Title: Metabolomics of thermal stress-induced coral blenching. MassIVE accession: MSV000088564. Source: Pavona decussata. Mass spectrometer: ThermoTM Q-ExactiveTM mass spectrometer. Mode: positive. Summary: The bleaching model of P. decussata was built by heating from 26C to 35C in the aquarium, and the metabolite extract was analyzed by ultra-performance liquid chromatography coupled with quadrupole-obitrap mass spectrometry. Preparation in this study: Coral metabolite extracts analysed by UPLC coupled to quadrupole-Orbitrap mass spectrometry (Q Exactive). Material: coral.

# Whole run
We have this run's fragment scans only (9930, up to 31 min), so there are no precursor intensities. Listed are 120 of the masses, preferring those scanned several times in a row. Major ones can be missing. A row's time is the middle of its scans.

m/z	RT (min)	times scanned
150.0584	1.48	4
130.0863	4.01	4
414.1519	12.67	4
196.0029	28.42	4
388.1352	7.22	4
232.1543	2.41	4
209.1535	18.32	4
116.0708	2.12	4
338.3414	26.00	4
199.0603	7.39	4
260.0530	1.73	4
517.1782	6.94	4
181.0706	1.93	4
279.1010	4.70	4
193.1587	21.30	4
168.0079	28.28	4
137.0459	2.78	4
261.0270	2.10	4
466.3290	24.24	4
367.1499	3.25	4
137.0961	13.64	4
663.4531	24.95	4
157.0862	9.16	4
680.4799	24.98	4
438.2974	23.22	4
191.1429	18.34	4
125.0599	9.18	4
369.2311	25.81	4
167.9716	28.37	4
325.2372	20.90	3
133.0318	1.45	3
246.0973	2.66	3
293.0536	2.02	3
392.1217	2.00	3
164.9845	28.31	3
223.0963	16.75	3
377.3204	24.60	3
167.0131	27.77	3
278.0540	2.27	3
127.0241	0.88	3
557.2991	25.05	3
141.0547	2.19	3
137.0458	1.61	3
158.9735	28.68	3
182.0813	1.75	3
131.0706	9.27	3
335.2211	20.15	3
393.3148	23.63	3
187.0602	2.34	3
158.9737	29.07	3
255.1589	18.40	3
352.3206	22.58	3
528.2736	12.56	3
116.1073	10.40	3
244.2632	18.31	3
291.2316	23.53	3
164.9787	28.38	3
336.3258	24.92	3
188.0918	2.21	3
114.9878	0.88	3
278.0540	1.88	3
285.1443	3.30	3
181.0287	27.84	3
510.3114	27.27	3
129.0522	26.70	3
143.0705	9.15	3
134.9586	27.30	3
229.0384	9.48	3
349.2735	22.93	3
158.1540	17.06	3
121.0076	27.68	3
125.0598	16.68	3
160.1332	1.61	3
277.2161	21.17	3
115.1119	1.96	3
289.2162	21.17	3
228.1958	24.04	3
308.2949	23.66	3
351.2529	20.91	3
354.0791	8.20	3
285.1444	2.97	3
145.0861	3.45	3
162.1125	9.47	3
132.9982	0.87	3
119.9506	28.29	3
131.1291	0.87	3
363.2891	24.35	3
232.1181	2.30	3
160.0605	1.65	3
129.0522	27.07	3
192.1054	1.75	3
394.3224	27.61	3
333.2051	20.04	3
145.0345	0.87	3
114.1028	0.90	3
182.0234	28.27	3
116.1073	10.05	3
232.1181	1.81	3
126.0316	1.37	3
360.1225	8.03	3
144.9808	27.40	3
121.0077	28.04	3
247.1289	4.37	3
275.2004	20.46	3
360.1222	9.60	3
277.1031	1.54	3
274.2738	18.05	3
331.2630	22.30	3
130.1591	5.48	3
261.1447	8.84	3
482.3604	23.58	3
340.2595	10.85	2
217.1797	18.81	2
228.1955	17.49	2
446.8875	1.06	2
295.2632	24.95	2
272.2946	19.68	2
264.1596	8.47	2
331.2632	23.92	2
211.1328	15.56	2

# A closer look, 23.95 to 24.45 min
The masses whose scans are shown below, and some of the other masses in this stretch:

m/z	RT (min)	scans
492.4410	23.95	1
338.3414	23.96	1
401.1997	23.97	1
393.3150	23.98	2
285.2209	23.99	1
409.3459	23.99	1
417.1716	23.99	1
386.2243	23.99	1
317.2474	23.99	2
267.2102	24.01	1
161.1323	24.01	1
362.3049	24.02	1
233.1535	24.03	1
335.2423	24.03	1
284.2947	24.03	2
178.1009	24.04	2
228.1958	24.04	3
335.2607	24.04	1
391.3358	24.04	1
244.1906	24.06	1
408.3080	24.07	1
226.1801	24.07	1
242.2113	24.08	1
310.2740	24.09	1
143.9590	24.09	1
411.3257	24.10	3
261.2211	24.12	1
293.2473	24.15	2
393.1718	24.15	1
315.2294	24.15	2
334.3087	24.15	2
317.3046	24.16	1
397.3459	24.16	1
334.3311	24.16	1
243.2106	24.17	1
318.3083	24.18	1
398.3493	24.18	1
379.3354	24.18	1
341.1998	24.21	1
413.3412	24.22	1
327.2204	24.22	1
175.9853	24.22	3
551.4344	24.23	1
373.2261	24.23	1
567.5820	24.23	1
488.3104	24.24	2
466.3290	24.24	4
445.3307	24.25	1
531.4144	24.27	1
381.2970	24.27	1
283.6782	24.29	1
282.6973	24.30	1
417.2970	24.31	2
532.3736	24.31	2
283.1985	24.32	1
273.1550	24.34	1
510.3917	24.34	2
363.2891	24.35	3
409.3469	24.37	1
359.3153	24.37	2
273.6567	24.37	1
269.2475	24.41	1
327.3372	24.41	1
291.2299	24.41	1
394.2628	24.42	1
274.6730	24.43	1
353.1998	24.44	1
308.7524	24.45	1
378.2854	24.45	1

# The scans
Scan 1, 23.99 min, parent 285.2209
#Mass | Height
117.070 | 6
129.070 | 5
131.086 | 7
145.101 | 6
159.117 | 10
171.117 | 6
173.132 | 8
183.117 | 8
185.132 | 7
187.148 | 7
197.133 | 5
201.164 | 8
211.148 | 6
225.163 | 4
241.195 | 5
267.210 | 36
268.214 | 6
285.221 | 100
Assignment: Composition C20H29O+; not identified further.
Assigned peaks: 117.070 = C9H9+ (C11H20O lost); 129.070 = C10H9+ (C10H20O lost); 131.086 = C10H11+ (C10H18O lost); 145.101 = C11H13+ (C9H16O lost); 159.117 = C12H15+ (C8H14O lost); 171.117 = C13H15+ (C7H14O lost); 173.132 = C13H17+ (C7H12O lost); 183.117 = C14H15+ (C6H14O lost); 185.132 = C14H17+ (C6H12O lost); 187.148 = C14H19+ (C6H10O lost); 197.133 = C15H17+ (C5H12O lost); 201.164 = C15H21+ (C5H8O lost); 211.148 = C16H19+ (C4H10O lost); 225.163 = C17H21+ (C3H8O lost); 241.195 = C18H25+ (C2H4O lost); 267.210 = C20H27+ (H2O lost); 285.221 = precursor

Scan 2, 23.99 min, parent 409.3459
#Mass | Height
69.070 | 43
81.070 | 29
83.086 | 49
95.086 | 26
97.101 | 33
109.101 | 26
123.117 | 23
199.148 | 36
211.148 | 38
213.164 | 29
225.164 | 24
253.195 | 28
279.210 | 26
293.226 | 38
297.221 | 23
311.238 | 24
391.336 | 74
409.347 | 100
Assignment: Composition C29H45O+; not identified further.
Assigned peaks: 69.070 = C5H9+; 81.070 = C6H9+; 83.086 = C6H11+; 95.086 = C7H11+; 97.101 = C7H13+; 109.101 = C8H13+; 123.117 = C9H15+; 199.148 = C15H19+; 211.148 = C16H19+ (C13H26O lost); 213.164 = C16H21+ (C13H24O lost); 225.164 = C17H21+ (C12H24O lost); 253.195 = C19H25+ (C10H20O lost); 279.210 = C21H27+ (C8H18O lost); 293.226 = C22H29+ (C7H16O lost); 297.221 = C21H29O+ (C8H16 lost); 311.238 = C22H31O+ (C7H14 lost); 391.336 = C29H43+ (H2O lost); 409.347 = precursor

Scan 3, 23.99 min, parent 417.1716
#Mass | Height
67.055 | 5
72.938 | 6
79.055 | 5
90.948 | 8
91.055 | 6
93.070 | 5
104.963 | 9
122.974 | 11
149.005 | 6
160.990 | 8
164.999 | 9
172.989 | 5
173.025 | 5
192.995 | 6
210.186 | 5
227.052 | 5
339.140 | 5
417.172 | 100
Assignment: Reads as iron adduct ion (FeC14H37N2O6S+).

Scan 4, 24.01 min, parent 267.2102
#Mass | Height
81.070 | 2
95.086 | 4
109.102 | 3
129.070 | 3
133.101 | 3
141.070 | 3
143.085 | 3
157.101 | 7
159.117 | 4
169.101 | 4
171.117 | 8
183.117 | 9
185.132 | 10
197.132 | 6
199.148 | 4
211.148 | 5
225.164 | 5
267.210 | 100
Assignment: Composition C20H27+; not identified further.
Assigned peaks: 81.070 = C6H9+ (C14H18 lost); 95.086 = C7H11+ (C13H16 lost); 109.102 = C8H13+ (C12H14 lost); 129.070 = C10H9+ (C10H18 lost); 133.101 = C10H13+ (C10H14 lost); 141.070 = C11H9+ (C9H18 lost); 143.085 = C11H11+ (C9H16 lost); 157.101 = C12H13+ (C8H14 lost); 159.117 = C12H15+ (C8H12 lost); 169.101 = C13H13+ (C7H14 lost); 171.117 = C13H15+ (C7H12 lost); 183.117 = C14H15+ (C6H12 lost); 185.132 = C14H17+ (C6H10 lost); 197.132 = C15H17+ (C5H10 lost); 199.148 = C15H19+ (C5H8 lost); 211.148 = C16H19+ (C4H8 lost); 225.164 = C17H21+ (C3H6 lost); 267.210 = precursor

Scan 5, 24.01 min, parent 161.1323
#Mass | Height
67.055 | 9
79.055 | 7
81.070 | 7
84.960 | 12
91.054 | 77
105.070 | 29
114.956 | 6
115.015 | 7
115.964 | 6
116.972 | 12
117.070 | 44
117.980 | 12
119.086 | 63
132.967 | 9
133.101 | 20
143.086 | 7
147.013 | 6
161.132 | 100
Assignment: Composition C12H17+; not identified further.
Assigned peaks: 67.055 = C5H7+ (C7H10 lost); 79.055 = C6H7+ (C6H10 lost); 81.070 = C6H9+ (C6H8 lost); 91.054 = C7H7+ (C5H10 lost); 105.070 = C8H9+ (C4H8 lost); 117.070 = C9H9+ (C3H8 lost); 119.086 = C9H11+ (C3H6 lost); 133.101 = C10H13+ (C2H4 lost); 161.132 = precursor

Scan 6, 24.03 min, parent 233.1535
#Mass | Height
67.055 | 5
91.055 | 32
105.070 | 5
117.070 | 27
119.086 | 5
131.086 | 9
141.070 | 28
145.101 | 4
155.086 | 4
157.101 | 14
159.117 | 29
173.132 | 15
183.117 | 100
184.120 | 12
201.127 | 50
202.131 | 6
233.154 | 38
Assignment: Composition C15H21O2+; not identified further.
Assigned peaks: 67.055 = C5H7+ (C10H14O2 lost); 91.055 = C7H7+ (C8H14O2 lost); 105.070 = C8H9+ (C7H12O2 lost); 117.070 = C9H9+ (C6H12O2 lost); 119.086 = C9H11+ (C6H10O2 lost); 131.086 = C10H11+ (C5H10O2 lost); 155.086 = C12H11+; 157.101 = C12H13+ (C3H8O2 lost); 159.117 = C12H15+ (C3H6O2 lost); 173.132 = C13H17+ (C2H4O2 lost); 183.117 = C14H15+; 201.127 = C14H17O+ (CH4O lost); 233.154 = precursor

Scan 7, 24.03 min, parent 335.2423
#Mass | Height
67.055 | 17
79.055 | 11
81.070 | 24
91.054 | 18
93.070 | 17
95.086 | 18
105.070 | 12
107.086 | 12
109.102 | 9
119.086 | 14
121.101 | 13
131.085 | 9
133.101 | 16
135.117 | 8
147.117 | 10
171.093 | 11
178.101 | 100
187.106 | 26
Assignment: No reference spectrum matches. No confident formula. Fragments with one fitting formula: 147.117 C11H15+, 135.117 C10H15+, 133.101 C10H13+, 131.085 C10H11+, 121.101 C9H13+, 119.086 C9H11+, 109.102 C8H13+, 107.086 C8H11+, 105.070 C8H9+, 95.086 C7H11+, 93.070 C7H9+, 91.054 C7H7+, 81.070 C6H9+, 79.055 C6H7+, 67.055 C5H7+. Commonly read as 91.054 (benzyl or tropylium), though other structures fit.

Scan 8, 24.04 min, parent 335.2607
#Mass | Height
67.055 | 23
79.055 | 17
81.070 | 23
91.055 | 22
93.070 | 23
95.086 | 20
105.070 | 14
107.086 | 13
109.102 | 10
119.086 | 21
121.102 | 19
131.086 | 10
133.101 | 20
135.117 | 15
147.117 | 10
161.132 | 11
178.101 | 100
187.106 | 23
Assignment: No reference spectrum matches. No confident formula. Fragments with one fitting formula: 135.117 C10H15+, 133.101 C10H13+, 131.086 C10H11+, 121.102 C9H13+, 119.086 C9H11+, 109.102 C8H13+, 107.086 C8H11+, 105.070 C8H9+, 95.086 C7H11+, 93.070 C7H9+, 91.055 C7H7+, 81.070 C6H9+, 79.055 C6H7+, 67.055 C5H7+. Commonly read as 91.055 (benzyl or tropylium), though other structures fit.

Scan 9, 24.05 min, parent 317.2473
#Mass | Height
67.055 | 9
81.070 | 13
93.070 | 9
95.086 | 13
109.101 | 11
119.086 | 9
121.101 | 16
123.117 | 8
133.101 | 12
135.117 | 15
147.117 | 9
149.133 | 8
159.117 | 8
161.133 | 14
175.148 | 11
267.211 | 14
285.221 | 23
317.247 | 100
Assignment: Composition C21H33O2+; not identified further.
Assigned peaks: 67.055 = C5H7+; 81.070 = C6H9+; 93.070 = C7H9+; 95.086 = C7H11+; 109.101 = C8H13+; 119.086 = C9H11+ (C12H22O2 lost); 121.101 = C9H13+ (C12H20O2 lost); 123.117 = C9H15+ (C12H18O2 lost); 133.101 = C10H13+ (C11H20O2 lost); 135.117 = C10H15+ (C11H18O2 lost); 147.117 = C11H15+ (C10H18O2 lost); 149.133 = C11H17+ (C10H16O2 lost); 159.117 = C12H15+ (C9H18O2 lost); 161.133 = C12H17+ (C9H16O2 lost); 175.148 = C13H19+ (C8H14O2 lost); 267.211 = C20H27+; 285.221 = C20H29O+ (CH4O lost); 317.247 = precursor

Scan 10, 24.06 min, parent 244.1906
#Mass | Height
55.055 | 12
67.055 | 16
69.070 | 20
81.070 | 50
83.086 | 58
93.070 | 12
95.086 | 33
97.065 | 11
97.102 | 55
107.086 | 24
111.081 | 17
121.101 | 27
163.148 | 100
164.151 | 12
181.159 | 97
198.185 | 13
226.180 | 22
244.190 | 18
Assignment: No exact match. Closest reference: Brassylic acid, O=C(O)CCCCCCCCCCCC(=O)O ([M+H]+ 245.1747), shifted by -0.9840 (+HN -O). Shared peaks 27, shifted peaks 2. Likely C13H25NO3, observed as [M+H]+. Likely change: O replaced by NH (such as acid to amide). The scaffold is a hypothesis.
Assigned peaks: 55.055 = C4H7+ (C9H19NO3 lost); 67.055 = C5H7+ (C8H19NO3 lost); 69.070 = C5H9+ (C8H17NO3 lost); 81.070 = C6H9+ (C7H17NO3 lost); 83.086 = C6H11+ (C7H15NO3 lost); 93.070 = C7H9+; 95.086 = C7H11+ (C6H15NO3 lost); 97.065 = C6H9O+ (C7H17NO2 lost); 97.102 = C7H13+ (C6H13NO3 lost); 107.086 = C8H11+; 111.081 = C7H11O+ (C6H15NO2 lost); 121.101 = C9H13+; 163.148 = C12H19+; 181.159 = C12H21O+ (CH5NO2 lost); 198.185 = C12H24NO+ (CH2O2 lost); 226.180 = C13H24NO2+ (H2O lost); 244.190 = precursor

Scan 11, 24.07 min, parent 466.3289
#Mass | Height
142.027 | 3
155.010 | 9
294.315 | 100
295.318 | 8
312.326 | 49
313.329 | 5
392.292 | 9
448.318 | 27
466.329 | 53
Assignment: Likely formula C23H48NO6P ([M+H]+, ion C23H49NO6P+).
Assigned peaks: 155.010 = C3H8O5P+; 294.315 = C20H40N+ (C3H9O6P lost); 312.326 = C20H42NO+ (C3H7O5P lost); 392.292 = C20H43NO4P+ (C3H6O2 lost); 448.318 = C23H47NO5P+ (H2O lost); 466.329 = precursor

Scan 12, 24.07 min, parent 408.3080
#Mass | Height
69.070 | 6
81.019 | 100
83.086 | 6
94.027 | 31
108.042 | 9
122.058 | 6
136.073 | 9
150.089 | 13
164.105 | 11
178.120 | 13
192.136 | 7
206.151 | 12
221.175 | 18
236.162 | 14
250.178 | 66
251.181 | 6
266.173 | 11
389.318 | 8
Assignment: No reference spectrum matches. No confident formula. Fragments with one fitting formula: 83.086 C6H11+, 69.070 C5H9+.

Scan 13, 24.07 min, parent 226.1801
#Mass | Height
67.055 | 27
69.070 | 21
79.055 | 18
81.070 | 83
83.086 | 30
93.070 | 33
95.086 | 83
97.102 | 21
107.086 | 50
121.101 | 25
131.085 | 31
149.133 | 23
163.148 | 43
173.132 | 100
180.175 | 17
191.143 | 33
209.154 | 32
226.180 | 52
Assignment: Comes out with scan 10, and together they fit one molecule, C13H25NO3, as [M+H]+ there and [M+H-H2O]+ here. The ion is then C13H24NO2+.
Assigned peaks: 67.055 = C5H7+ (C8H17NO2 lost); 69.070 = C5H9+ (C8H15NO2 lost); 79.055 = C6H7+ (C7H17NO2 lost); 81.070 = C6H9+ (C7H15NO2 lost); 83.086 = C6H11+ (C7H13NO2 lost); 93.070 = C7H9+ (C6H15NO2 lost); 95.086 = C7H11+ (C6H13NO2 lost); 97.102 = C7H13+ (C6H11NO2 lost); 107.086 = C8H11+ (C5H13NO2 lost); 121.101 = C9H13+ (C4H11NO2 lost); 131.085 = C10H11+; 149.133 = C11H17+ (C2H7NO2 lost); 163.148 = C12H19+ (CH5NO2 lost); 173.132 = C13H17+ (2 H2O + NH3 lost); 180.175 = C12H22N+ (CH2O2 lost); 191.143 = C13H19O+ (H2O + NH3 lost); 209.154 = C13H21O2+ (NH3 lost); 226.180 = precursor

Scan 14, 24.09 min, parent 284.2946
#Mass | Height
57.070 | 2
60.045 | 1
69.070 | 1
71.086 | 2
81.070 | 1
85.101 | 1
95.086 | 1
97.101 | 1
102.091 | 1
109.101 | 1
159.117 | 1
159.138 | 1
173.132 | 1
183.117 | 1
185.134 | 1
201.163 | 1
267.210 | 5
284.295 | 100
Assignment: Likely formula C18H37NO ([M+H]+, ion C18H38NO+).

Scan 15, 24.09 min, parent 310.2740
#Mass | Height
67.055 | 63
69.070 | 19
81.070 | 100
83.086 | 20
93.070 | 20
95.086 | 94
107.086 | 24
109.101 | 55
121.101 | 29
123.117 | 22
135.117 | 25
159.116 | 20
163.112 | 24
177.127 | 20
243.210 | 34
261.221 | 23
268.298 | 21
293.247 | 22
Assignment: Composition C19H36NO2+; not identified further.
Assigned peaks: 67.055 = C5H7+; 69.070 = C5H9+; 81.070 = C6H9+; 83.086 = C6H11+; 93.070 = C7H9+; 95.086 = C7H11+; 107.086 = C8H11+; 109.101 = C8H13+; 121.101 = C9H13+ (C10H23NO2 lost); 123.117 = C9H15+ (C10H21NO2 lost); 135.117 = C10H15+ (C9H21NO2 lost); 159.116 = C12H15+; 163.112 = C11H15O+; 261.221 = C18H29O+; 293.247 = C19H33O2+ (NH3 lost)

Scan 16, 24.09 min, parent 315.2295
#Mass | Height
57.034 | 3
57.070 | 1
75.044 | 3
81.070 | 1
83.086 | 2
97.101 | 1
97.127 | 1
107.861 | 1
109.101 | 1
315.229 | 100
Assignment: A weak lead: FA 18:3 methyl ester, C19H32O2, [M+Na]+. Another ion of the same compound would help confirm this.
Assigned peaks: 57.034 = C3H5O+; 57.070 = C4H9+; 75.044 = C3H7O2+; 81.070 = C6H9+; 83.086 = C6H11+; 97.101 = C7H13+; 109.101 = C8H13+; 315.229 = precursor

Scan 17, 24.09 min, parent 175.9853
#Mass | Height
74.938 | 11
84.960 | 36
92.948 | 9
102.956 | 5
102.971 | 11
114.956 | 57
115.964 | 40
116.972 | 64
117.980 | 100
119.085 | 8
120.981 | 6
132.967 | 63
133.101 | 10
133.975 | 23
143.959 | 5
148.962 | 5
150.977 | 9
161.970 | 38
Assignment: Reads as inorganic or metal-containing ion.

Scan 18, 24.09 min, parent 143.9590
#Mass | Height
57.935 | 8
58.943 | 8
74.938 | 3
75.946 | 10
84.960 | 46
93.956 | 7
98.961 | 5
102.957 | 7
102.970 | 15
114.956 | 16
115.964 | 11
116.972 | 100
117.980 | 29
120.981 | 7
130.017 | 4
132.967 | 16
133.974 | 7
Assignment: Reads as inorganic or metal-containing ion.

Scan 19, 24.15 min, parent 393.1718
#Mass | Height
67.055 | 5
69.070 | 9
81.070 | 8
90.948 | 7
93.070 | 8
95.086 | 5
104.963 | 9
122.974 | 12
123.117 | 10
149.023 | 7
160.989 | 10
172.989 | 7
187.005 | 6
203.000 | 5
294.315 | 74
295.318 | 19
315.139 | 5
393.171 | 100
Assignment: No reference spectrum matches. No confident formula. Fragments with one fitting formula: 123.117 C9H15+, 95.086 C7H11+, 93.070 C7H9+, 81.070 C6H9+, 69.070 C5H9+, 67.055 C5H7+.

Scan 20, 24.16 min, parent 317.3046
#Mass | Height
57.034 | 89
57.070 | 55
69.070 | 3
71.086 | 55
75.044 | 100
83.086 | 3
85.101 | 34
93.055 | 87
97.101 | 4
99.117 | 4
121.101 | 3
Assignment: Level 3: C19H40O3 | [M+H]+ | MG O-16:0 or isomer. Branching and the place of the chain on the backbone are not determined.
Assigned peaks: 57.034 = C3H5O+; 57.070 = C4H9+; 69.070 = C5H9+; 71.086 = C5H11+; 75.044 = C3H7O2+; 85.101 = C6H13+; 93.055 = C3H9O3+; 97.101 = C7H13+

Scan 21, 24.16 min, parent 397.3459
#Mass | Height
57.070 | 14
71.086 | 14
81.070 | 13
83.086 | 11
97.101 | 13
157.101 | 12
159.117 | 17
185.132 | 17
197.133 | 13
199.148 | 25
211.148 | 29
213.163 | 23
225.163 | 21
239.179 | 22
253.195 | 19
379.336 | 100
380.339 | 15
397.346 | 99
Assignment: Composition C28H45O+; not identified further. Likely class: Steroids and steroid derivatives.
Assigned peaks: 57.070 = C4H9+; 71.086 = C5H11+; 81.070 = C6H9+; 83.086 = C6H11+; 97.101 = C7H13+; 157.101 = C12H13+; 159.117 = C12H15+; 185.132 = C14H17+; 197.133 = C15H17+; 199.148 = C15H19+ (C13H26O lost); 211.148 = C16H19+ (C12H26O lost); 213.163 = C16H21+ (C12H24O lost); 225.163 = C17H21+ (C11H24O lost); 239.179 = C18H23+ (C10H22O lost); 253.195 = C19H25+ (C9H20O lost); 379.336 = C28H43+ (H2O lost); 397.346 = precursor

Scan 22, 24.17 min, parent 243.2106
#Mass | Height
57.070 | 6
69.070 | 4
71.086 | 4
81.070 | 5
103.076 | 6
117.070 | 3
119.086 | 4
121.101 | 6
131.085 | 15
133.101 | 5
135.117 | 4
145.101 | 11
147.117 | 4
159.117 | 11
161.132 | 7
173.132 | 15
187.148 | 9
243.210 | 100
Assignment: Composition C18H27+; not identified further.
Ranked candidates for C18H28O [M+H-H2O]+: CCC=CCC=CCC=CC=CC(O)CC=CCC (in silico): 4%; CCC=CCC=CC=CC(O)CC=CCC=CCC (in silico): 3%; CCC=CCC=CCC=CCC=CC=CC(O)CC (in silico): 3%; something else: 90%
Assigned peaks: 57.070 = C4H9+ (C14H18 lost); 69.070 = C5H9+ (C13H18 lost); 71.086 = C5H11+ (C13H16 lost); 81.070 = C6H9+ (C12H18 lost); 117.070 = C9H9+ (C9H18 lost); 119.086 = C9H11+ (C9H16 lost); 121.101 = C9H13+ (C9H14 lost); 131.085 = C10H11+ (C8H16 lost); 133.101 = C10H13+ (C8H14 lost); 135.117 = C10H15+ (C8H12 lost); 145.101 = C11H13+ (C7H14 lost); 147.117 = C11H15+ (C7H12 lost); 159.117 = C12H15+ (C6H12 lost); 161.132 = C12H17+ (C6H10 lost); 173.132 = C13H17+ (C5H10 lost); 187.148 = C14H19+ (C4H8 lost); 243.210 = precursor

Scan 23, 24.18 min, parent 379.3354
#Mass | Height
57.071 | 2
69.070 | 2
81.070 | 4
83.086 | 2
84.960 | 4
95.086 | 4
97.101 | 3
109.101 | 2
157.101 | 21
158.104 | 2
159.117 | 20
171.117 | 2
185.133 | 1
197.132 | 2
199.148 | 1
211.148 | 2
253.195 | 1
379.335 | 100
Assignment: Composition C28H43+; not identified further.
Ranked candidates: Cc1c2c(cc3c1CCC1(C)C3CCC1C(C)CCC(C)C(C)C)CC(O)CC2 as [M+H-H2O]+: 11%; CC(C)C(C)CCC(C)C1CCC2C3=C(CCC21C)C1(C)CCC(O)CC1=CC3O as [M+H-2H2O]+ (in silico): 5%; something else: 84%
Assigned peaks: 57.071 = C4H9+; 69.070 = C5H9+; 81.070 = C6H9+; 83.086 = C6H11+; 95.086 = C7H11+; 97.101 = C7H13+; 109.101 = C8H13+; 157.101 = C12H13+; 159.117 = C12H15+; 171.117 = C13H15+; 185.133 = C14H17+ (C14H26 lost); 197.132 = C15H17+ (C13H26 lost); 199.148 = C15H19+ (C13H24 lost); 211.148 = C16H19+ (C12H24 lost); 253.195 = C19H25+ (C9H18 lost); 379.335 = precursor

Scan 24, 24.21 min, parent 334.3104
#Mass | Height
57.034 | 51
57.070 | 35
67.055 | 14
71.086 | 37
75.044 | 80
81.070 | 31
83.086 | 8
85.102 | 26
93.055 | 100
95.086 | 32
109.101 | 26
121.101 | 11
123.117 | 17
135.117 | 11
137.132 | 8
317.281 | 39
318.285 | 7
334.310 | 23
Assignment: Ion formula probably C22H40NO+.
Assigned peaks: 57.034 = C3H5O+; 57.070 = C4H9+; 67.055 = C5H7+; 71.086 = C5H11+; 81.070 = C6H9+; 83.086 = C6H11+; 85.102 = C6H13+; 95.086 = C7H11+; 109.101 = C8H13+; 121.101 = C9H13+; 123.117 = C9H15+; 135.117 = C10H15+ (C12H25NO lost); 137.132 = C10H17+ (C12H23NO lost); 334.310 = precursor

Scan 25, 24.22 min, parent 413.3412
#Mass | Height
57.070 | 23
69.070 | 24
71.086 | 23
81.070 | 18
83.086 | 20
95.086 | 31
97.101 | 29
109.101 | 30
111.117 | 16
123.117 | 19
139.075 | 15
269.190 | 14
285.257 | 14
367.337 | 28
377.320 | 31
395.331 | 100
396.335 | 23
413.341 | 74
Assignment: Composition C28H45O2+; not identified further. Likely class: Steroids and steroid derivatives.
Ranked candidates for C28H44O2 [M+H]+: 1alpha-hydroxyvitamin D2, C=C1C(=CC=C2CCCC3(C)C2CCC3C(C)C=CC(C)C(C)C)CC(O)CC1O: 11%; something else: 89%
Assigned peaks: 57.070 = C4H9+; 69.070 = C5H9+; 71.086 = C5H11+; 81.070 = C6H9+; 83.086 = C6H11+; 95.086 = C7H11+; 97.101 = C7H13+; 109.101 = C8H13+; 111.117 = C8H15+; 123.117 = C9H15+; 139.075 = C8H11O2+; 269.190 = C19H25O+ (C9H20O lost); 285.257 = C21H33+ (C7H12O2 lost); 367.337 = C27H43+ (CH2O2 lost); 377.320 = C28H41+ (2 H2O lost); 395.331 = C28H43O+ (H2O lost); 413.341 = precursor

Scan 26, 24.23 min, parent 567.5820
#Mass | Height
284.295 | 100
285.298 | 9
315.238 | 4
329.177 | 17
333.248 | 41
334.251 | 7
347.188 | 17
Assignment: Composition C36H75N2O2+; not identified further.
Assigned peaks: 284.295 = C18H38NO+

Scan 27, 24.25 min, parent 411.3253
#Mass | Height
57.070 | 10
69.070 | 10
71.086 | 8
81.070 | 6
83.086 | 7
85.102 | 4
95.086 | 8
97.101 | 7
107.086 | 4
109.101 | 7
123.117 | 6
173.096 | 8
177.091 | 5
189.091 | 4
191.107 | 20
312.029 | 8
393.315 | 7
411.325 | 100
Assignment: Composition C28H43O2+; not identified further.
Ranked candidates for C28H42O2 [M+H]+: CC(C)C(C)CCC(C)C1CCC2C3=C(CCC21C)C1(C)CCC(=O)CC1=CC3=O (in silico): 8%; CC(C)C(C)CCC(C)C1CCC2C3=CC(=O)C4=CC(=O)CCC4(C)C3CCC21C (in silico): 5%; something else: 87%
Assigned peaks: 57.070 = C4H9+; 69.070 = C5H9+; 71.086 = C5H11+; 81.070 = C6H9+; 83.086 = C6H11+; 85.102 = C6H13+; 95.086 = C7H11+; 97.101 = C7H13+; 107.086 = C8H11+; 109.101 = C8H13+; 123.117 = C9H15+; 173.096 = C12H13O+; 177.091 = C11H13O2+; 189.091 = C12H13O2+; 191.107 = C12H15O2+; 393.315 = C28H41O+ (H2O lost); 411.325 = precursor

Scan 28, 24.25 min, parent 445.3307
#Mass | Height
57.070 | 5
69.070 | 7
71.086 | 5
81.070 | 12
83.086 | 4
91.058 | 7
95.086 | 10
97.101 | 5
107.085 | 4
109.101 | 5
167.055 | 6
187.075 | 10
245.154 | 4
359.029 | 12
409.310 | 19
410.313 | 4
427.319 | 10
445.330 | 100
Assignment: Likely formula C28H44O4 ([M+H]+, ion C28H45O4+).
Assigned peaks: 57.070 = C4H9+; 69.070 = C5H9+; 71.086 = C5H11+; 81.070 = C6H9+; 83.086 = C6H11+; 95.086 = C7H11+; 97.101 = C7H13+; 107.085 = C8H11+; 109.101 = C8H13+; 187.075 = C12H11O2+; 245.154 = C16H21O2+; 409.310 = C28H41O2+ (2 H2O lost); 445.330 = precursor

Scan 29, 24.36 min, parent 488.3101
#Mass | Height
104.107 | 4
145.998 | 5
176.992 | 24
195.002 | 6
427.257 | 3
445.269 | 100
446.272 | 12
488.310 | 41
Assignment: This mass peaks at the same time as that of scan 11, and the two masses fit one molecule, C23H48NO6P, as [M+H]+ there and [M+Na]+ here. Probably LPE O-18:1, C23H48NO6P, as [M+Na]+.
Assigned peaks: 145.998 = C2H6NNaO3P+; 176.992 = C3H7NaO5P+; 445.269 = C21H43NaO6P+ (C2H5N lost); 488.310 = precursor

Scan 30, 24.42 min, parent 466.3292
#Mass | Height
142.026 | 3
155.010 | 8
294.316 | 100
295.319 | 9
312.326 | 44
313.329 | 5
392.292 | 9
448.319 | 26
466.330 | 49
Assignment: Comes out with scan 29, and together they fit one molecule, C23H48NO6P, as [M+Na]+ there and [M+H]+ here. So this ion is probably C23H49NO6P+.
Assigned peaks: 155.010 = C3H8O5P+; 294.316 = C20H40N+ (C3H9O6P lost); 312.326 = C20H42NO+ (C3H7O5P lost); 392.292 = C20H43NO4P+ (C3H6O2 lost); 448.319 = C23H47NO5P+ (H2O lost); 466.330 = precursor

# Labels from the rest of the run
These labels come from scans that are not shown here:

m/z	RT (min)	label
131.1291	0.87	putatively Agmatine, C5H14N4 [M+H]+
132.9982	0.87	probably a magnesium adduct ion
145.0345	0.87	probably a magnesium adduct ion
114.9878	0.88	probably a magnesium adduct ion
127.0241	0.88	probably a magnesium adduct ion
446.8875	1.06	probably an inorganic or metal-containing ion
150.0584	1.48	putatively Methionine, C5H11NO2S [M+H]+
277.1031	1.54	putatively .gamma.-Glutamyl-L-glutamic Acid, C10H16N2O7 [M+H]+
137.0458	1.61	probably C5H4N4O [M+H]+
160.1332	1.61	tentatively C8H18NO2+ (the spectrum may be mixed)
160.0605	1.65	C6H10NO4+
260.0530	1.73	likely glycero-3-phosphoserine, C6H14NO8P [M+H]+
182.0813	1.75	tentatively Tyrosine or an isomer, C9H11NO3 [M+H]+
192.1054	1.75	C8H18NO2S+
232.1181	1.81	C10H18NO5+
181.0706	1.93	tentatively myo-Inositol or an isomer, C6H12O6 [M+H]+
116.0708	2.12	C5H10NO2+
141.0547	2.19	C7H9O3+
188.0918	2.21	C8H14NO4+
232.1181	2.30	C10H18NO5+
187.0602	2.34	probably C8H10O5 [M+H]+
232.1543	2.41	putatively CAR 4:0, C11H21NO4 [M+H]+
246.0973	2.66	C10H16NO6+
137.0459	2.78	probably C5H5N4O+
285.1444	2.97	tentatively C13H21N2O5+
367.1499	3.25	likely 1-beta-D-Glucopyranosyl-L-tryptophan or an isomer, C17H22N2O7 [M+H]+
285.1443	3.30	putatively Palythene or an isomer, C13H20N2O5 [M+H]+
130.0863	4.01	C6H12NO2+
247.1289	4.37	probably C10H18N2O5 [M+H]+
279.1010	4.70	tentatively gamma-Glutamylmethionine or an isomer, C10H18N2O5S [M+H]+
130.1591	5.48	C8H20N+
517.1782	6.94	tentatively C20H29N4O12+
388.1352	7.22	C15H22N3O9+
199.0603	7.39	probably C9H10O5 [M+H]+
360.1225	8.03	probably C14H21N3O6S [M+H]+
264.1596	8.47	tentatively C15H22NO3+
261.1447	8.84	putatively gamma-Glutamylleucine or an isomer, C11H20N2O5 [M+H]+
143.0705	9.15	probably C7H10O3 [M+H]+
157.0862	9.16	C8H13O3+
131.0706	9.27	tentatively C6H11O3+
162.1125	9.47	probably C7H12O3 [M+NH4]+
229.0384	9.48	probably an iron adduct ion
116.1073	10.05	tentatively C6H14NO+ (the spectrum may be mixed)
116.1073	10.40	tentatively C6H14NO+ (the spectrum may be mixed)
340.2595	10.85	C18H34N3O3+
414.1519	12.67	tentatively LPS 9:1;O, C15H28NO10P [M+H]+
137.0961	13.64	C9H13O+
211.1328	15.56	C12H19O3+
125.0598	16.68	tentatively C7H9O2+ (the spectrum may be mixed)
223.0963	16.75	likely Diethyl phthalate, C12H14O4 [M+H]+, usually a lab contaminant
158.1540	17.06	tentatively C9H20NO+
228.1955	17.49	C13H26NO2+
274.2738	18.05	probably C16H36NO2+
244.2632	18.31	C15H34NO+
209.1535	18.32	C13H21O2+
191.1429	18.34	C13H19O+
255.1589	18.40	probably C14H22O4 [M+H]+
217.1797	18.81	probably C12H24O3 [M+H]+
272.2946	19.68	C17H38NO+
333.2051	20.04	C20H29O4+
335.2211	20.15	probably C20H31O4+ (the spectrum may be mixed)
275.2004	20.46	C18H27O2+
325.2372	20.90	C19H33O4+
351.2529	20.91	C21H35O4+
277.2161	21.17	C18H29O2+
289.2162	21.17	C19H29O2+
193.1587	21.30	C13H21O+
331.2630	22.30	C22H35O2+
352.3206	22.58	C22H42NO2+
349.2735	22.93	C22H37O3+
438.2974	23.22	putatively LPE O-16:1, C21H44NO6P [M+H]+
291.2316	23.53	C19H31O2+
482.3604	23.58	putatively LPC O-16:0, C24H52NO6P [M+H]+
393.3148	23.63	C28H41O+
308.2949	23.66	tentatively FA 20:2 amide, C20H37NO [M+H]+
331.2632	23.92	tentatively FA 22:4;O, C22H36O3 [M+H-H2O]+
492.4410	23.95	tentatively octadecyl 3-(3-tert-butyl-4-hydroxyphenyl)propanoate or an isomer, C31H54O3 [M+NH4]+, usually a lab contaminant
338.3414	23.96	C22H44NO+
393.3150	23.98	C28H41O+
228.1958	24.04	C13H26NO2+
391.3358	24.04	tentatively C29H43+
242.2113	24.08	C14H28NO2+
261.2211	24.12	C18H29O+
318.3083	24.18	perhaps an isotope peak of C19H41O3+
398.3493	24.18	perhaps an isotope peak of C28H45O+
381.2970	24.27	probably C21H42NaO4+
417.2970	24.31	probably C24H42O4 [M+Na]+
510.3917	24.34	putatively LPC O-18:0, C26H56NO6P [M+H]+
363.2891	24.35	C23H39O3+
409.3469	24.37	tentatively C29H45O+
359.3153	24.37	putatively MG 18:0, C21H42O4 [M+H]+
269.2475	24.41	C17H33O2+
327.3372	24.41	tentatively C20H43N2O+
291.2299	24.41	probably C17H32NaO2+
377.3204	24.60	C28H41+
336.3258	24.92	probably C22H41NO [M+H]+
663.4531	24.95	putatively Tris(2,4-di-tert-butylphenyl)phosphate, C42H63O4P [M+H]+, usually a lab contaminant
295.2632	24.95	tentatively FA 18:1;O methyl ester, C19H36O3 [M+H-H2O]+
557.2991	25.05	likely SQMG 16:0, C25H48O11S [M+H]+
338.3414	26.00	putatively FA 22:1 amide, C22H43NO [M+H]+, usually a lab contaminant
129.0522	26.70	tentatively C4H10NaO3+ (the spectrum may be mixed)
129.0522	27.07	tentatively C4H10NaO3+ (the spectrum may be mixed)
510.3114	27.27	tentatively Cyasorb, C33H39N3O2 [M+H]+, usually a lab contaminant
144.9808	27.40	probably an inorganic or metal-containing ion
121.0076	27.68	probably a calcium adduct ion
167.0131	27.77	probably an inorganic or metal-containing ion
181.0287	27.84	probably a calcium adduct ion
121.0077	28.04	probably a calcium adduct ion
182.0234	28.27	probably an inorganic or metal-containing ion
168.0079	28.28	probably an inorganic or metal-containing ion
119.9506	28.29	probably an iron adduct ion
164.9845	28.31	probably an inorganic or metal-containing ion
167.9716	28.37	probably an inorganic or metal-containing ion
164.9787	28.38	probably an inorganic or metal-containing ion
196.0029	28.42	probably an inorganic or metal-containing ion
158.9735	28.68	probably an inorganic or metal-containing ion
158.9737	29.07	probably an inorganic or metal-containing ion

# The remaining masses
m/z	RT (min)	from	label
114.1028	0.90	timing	probably [M+H-NH3]+ of the molecule that gives 131.1291 (putatively Agmatine)
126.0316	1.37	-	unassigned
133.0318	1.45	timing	probably [M+H-NH3]+ of the molecule that gives 150.0584 (putatively Methionine)
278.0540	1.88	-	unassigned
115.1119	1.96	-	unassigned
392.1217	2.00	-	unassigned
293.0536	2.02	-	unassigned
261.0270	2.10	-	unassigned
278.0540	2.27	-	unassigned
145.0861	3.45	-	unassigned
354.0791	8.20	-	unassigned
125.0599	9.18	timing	probably [M+H-H2O]+ of the molecule that gives 143.0705 (C7H10O3)
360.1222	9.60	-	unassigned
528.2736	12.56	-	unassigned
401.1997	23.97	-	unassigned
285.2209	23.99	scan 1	C20H29O+
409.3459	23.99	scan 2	C29H45O+
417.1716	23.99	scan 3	probably an iron adduct ion
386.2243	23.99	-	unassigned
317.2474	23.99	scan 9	C21H33O2+
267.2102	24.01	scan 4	C20H27+
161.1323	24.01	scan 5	C12H17+
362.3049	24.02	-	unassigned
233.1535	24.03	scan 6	C15H21O2+
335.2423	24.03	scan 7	unassigned
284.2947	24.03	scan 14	probably C18H37NO [M+H]+
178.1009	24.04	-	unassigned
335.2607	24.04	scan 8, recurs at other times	unassigned (perhaps background, or a peak's tail)
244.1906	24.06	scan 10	probably C13H25NO3 [M+H]+
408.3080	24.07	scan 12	unassigned
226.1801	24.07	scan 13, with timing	probably [M+H-H2O]+ of the molecule that gives 244.1906 (C13H25NO3)
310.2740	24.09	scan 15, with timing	probably [M+NH4]+ of the molecule that gives 315.2294 (tentatively FA 18:3 methyl ester)
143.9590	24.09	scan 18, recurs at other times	probably an inorganic or metal-containing ion (perhaps background, or a peak's tail)
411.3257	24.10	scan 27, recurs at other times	C28H43O2+ (perhaps background, or a peak's tail)
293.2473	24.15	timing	probably [M+H]+ of the molecule that gives 315.2294 (tentatively FA 18:3 methyl ester)
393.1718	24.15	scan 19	unassigned
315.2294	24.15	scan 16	tentatively FA 18:3 methyl ester, C19H32O2 [M+Na]+
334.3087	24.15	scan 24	tentatively C22H40NO+
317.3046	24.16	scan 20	tentatively MG O-16:0 or an isomer, C19H40O3 [M+H]+
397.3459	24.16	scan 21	C28H45O+
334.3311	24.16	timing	probably [M+NH4]+ of the molecule that gives 317.3046 (tentatively MG O-16:0 or an isomer)
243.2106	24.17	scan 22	C18H27+
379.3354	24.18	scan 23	C28H43+
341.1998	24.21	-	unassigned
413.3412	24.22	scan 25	C28H45O2+
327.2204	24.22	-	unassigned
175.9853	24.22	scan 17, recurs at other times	probably an inorganic or metal-containing ion (perhaps background, or a peak's tail)
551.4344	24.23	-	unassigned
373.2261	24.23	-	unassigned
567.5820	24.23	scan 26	C36H75N2O2+
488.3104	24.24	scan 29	likely LPE O-18:1, C23H48NO6P [M+Na]+
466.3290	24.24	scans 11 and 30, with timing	probably [M+H]+ of the molecule that gives 488.3104 (likely LPE O-18:1)
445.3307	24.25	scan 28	probably C28H44O4 [M+H]+
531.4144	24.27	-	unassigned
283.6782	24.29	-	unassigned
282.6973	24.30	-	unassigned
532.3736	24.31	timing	probably [M+Na]+ of the molecule that gives 510.3917 (putatively LPC O-18:0)
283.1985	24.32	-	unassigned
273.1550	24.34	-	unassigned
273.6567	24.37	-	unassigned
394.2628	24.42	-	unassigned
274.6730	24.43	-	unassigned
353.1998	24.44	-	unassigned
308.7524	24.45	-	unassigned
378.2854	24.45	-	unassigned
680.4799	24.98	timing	probably [M+NH4]+ of the molecule that gives 663.4531 (putatively Tris(2,4-di-tert-butylphenyl)phosphate), usually a lab contaminant
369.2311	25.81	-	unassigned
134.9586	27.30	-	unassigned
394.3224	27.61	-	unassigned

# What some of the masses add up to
- At 0.87 min, 2 masses probably come from one molecule, putatively Agmatine (C5H14N4): 131.1291 [M+H]+ and 114.1028 [M+H-NH3]+.
- At 1.48 min, 2 masses probably come from one molecule, putatively Methionine (C5H11NO2S): 150.0584 [M+H]+ and 133.0318 [M+H-NH3]+.
- At 9.15 min, 2 masses probably come from one molecule, C7H10O3: 143.0705 [M+H]+ and 125.0599 [M+H-H2O]+.
- At 24.06 min, 2 masses probably come from one molecule, C13H25NO3: 244.1906 [M+H]+ and 226.1801 [M+H-H2O]+.
- At 24.15 min, 3 masses probably come from one molecule, tentatively FA 18:3 methyl ester (C19H32O2): 315.2294 [M+Na]+, 293.2473 [M+H]+ and 310.2740 [M+NH4]+.
- At 24.16 min, 2 masses probably come from one molecule, tentatively MG O-16:0 or an isomer (C19H40O3): 317.3046 [M+H]+ and 334.3311 [M+NH4]+.
- At 24.24 min, 2 masses probably come from one molecule, likely LPE O-18:1 (C23H48NO6P): 488.3104 [M+Na]+ and 466.3290 [M+H]+.
- At 24.34 min, 2 masses probably come from one molecule, putatively LPC O-18:0 (C26H56NO6P): 510.3917 [M+H]+ and 532.3736 [M+Na]+.
- At 24.95 min, 2 masses probably come from one molecule, putatively Tris(2,4-di-tert-butylphenyl)phosphate (C42H63O4P), usually a lab contaminant: 663.4531 [M+H]+ and 680.4799 [M+NH4]+.